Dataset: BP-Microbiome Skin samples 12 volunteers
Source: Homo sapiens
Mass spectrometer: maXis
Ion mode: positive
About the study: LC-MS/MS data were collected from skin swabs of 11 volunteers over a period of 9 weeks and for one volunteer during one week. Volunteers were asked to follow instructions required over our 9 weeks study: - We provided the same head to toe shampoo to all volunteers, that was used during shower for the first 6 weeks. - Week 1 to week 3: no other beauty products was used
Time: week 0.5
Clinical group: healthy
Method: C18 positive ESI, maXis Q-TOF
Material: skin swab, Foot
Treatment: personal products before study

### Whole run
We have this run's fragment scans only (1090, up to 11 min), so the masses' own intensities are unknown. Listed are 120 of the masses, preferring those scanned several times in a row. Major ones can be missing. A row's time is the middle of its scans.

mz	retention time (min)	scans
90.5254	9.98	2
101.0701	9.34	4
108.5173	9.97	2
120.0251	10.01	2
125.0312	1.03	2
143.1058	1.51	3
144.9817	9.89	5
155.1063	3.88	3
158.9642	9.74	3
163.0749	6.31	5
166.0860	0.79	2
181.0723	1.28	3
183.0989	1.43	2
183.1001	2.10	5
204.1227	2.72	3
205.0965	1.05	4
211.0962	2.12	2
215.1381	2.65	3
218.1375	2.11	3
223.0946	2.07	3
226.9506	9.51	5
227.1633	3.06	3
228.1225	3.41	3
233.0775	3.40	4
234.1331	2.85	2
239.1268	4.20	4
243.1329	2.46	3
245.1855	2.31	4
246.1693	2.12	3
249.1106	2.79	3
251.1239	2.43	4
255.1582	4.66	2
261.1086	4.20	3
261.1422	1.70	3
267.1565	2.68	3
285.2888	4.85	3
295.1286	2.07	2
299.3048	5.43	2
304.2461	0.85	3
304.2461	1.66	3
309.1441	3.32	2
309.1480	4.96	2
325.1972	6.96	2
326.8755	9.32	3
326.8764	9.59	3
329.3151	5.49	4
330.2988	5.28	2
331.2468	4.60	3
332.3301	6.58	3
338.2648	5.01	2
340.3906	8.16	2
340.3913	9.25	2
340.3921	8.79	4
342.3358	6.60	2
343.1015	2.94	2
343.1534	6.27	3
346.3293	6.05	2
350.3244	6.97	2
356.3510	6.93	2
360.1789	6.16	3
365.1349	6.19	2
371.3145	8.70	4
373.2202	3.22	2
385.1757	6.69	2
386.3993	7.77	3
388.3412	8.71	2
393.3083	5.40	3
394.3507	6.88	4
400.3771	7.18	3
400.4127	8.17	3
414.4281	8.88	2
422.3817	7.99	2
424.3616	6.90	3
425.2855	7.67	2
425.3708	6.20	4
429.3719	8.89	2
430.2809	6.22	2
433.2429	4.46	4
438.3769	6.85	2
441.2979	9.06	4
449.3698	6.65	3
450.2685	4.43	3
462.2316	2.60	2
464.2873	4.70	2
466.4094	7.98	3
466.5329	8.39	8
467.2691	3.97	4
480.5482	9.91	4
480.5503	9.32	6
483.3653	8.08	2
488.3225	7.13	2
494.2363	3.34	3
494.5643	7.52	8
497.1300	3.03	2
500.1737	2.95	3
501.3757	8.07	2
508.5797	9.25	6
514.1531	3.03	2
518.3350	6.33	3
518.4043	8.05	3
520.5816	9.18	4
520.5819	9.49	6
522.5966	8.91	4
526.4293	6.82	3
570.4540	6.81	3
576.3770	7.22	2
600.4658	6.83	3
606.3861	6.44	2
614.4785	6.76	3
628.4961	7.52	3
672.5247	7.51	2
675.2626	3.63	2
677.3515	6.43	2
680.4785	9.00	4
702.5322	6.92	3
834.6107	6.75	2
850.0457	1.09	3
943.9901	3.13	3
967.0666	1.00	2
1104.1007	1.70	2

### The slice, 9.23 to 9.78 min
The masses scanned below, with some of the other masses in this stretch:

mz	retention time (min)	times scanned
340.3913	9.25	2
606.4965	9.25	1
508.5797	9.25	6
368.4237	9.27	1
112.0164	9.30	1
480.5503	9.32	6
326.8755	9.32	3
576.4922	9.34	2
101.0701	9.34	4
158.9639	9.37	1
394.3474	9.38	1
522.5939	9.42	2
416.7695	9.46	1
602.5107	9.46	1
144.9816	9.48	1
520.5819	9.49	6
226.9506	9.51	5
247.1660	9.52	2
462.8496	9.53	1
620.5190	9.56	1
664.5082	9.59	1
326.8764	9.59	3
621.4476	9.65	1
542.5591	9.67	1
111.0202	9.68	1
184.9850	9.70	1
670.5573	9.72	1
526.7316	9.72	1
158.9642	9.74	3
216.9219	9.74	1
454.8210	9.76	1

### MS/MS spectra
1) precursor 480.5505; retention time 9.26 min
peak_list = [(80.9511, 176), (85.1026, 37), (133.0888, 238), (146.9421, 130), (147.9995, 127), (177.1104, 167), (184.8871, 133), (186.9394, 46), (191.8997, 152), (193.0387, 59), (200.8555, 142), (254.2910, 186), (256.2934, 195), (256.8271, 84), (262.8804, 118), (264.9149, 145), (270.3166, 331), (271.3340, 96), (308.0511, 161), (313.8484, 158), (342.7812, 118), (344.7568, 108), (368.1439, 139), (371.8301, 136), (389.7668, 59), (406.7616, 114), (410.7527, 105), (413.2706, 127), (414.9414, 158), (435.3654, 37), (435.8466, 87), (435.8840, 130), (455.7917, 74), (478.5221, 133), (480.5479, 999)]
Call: Ion formula probably C33H70N+. Some main peaks are unassigned, so the spectrum may be mixed.

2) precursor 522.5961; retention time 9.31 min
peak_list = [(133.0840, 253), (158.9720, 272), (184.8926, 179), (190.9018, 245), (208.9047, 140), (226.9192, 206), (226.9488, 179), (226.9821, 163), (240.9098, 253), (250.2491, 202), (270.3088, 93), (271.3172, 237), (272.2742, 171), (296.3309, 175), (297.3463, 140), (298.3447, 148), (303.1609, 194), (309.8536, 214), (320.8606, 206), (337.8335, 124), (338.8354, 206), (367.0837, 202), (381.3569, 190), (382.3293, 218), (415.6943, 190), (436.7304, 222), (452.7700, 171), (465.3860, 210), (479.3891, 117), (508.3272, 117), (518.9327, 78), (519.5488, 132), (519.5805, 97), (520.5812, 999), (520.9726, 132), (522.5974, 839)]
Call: Ion formula probably C36H76N+. Some main peaks are unassigned, so the spectrum may be mixed.

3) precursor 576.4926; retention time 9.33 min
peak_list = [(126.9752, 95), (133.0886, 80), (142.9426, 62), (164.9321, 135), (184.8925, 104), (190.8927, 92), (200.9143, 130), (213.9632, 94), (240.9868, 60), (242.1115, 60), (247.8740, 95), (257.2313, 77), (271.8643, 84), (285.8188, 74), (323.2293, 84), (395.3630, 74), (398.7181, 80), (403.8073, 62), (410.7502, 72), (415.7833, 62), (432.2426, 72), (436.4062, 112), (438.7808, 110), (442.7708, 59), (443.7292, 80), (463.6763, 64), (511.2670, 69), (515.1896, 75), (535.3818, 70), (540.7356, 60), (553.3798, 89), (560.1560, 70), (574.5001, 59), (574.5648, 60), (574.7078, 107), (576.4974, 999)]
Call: Ion formula probably C34H67NNaO4+. Another ion of the same compound would help confirm this.

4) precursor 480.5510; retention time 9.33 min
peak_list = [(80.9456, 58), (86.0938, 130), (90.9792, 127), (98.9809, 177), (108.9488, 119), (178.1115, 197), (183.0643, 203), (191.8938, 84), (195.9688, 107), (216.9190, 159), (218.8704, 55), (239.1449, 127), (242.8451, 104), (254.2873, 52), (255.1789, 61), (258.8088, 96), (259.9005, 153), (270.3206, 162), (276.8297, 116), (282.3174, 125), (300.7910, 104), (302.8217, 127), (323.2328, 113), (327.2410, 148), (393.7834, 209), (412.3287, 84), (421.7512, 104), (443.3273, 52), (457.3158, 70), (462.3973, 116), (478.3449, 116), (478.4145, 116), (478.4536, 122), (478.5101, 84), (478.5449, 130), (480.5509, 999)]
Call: Ion formula probably C33H70N+. This scan alone may not settle the call. Some main peaks are unassigned, so the spectrum may be mixed.

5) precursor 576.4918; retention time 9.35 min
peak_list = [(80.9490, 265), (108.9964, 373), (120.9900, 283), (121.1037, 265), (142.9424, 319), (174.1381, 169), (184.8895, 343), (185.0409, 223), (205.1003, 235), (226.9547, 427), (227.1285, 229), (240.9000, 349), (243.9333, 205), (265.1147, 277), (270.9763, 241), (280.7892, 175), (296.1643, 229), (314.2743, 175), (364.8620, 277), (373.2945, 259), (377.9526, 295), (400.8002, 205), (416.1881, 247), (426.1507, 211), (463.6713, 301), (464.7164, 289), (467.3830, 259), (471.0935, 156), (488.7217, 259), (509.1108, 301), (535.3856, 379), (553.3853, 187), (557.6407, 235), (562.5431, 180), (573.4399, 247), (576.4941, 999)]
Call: Ion formula probably C34H67NNaO4+. Another ion of the same compound would help confirm this. Some main peaks are unassigned, so the spectrum may be mixed.

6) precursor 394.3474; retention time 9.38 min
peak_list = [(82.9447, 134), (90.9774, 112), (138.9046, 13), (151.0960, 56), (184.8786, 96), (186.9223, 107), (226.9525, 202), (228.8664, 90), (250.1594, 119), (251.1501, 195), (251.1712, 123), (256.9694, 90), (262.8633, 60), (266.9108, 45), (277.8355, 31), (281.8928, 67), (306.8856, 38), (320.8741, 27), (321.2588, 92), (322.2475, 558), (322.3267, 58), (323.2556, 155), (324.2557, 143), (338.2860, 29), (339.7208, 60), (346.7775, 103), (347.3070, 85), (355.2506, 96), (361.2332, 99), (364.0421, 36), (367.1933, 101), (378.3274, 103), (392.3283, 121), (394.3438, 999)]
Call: Ion formula C28H44N+; adduct and structure open. This scan alone may not settle the call. Some main peaks are unassigned, so the spectrum may be mixed.

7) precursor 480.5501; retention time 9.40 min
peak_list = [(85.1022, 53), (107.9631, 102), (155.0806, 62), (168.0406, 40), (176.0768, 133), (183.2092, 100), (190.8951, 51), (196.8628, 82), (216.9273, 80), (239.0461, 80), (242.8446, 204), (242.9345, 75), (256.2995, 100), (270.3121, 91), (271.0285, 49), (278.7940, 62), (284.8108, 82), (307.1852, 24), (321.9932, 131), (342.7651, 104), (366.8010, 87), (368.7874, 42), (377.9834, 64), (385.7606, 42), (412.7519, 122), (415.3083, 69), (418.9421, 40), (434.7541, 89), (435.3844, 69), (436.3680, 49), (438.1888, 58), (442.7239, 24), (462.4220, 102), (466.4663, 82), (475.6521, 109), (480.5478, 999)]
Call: Ion formula probably C33H70N+.

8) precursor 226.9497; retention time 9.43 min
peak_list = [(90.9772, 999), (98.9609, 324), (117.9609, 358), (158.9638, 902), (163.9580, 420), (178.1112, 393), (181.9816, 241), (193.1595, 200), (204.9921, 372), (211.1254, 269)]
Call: Likely salt cluster ion. This scan alone may not settle the call. Estimated probability 0.95.

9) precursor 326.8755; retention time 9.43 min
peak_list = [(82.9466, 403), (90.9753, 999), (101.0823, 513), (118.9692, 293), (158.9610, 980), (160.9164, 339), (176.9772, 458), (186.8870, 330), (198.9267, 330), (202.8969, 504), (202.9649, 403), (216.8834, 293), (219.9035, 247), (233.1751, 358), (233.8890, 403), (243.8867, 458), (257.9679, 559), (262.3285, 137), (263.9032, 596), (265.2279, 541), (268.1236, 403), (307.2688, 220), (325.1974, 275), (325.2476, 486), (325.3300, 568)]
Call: Likely inorganic or metal-containing ion. This scan alone may not settle the call. Estimated probability 0.74.

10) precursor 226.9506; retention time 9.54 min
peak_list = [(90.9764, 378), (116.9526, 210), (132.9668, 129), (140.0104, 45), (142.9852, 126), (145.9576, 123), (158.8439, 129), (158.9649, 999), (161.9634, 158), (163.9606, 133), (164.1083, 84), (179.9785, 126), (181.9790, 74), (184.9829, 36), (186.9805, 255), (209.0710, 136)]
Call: Likely salt cluster ion. This scan alone may not settle the call. Estimated probability 0.78.

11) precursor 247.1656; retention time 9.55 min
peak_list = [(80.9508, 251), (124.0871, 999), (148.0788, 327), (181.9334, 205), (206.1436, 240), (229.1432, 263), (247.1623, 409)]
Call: Ion formula probably C12H19N6+. This scan alone may not settle the call.

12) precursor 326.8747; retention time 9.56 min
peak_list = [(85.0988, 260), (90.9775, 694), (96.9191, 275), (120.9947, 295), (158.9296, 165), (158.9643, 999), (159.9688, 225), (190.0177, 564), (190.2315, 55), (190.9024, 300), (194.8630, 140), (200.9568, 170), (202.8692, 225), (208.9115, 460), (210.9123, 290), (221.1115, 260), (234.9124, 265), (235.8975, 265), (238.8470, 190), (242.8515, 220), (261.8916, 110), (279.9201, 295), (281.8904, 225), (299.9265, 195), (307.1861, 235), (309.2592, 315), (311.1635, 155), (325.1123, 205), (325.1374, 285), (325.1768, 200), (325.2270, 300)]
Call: Likely inorganic or metal-containing ion. This scan alone may not settle the call. Estimated probability 0.77.

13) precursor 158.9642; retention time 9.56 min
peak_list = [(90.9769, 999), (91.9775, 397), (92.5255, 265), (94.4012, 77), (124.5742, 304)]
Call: Likely salt cluster ion. This scan alone may not settle the call. Estimated probability 0.94.

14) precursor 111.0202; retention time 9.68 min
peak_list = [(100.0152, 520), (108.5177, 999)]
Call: Ion formula probably C2H8O3P+. This scan alone may not settle the call. Some main peaks are unassigned, so the spectrum may be mixed.

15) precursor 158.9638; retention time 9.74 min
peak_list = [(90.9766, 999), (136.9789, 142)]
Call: Likely salt cluster ion. This scan alone may not settle the call. Estimated probability 0.95.

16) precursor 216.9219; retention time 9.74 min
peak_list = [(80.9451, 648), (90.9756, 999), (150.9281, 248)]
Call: Reads as salt cluster ion (C2O2ClF3Na3+). This scan alone may not settle the call. Estimated probability 0.95.

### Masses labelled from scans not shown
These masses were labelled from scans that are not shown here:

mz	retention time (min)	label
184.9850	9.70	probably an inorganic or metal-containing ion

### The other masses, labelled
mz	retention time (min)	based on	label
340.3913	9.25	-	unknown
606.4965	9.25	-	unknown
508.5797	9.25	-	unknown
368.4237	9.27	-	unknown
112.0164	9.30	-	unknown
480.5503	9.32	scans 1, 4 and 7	tentatively C33H70N+ (the spectrum may be mixed)
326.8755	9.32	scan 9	probably an inorganic or metal-containing ion
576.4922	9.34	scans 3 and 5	tentatively C34H67NNaO4+
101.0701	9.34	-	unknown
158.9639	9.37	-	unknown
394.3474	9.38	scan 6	probably C28H44N+ (the spectrum may be mixed)
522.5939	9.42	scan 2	tentatively C36H76N+ (the spectrum may be mixed)
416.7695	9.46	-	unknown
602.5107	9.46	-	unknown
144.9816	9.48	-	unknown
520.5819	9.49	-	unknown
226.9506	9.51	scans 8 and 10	probably a salt cluster ion
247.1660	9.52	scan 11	tentatively C12H19N6+
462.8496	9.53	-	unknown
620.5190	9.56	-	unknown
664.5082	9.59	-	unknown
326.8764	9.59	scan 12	probably an inorganic or metal-containing ion
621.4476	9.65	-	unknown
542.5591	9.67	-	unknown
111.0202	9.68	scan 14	tentatively C2H8O3P+ (the spectrum may be mixed)
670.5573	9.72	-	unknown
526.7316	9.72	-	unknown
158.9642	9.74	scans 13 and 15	probably a salt cluster ion
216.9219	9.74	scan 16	probably a salt cluster ion
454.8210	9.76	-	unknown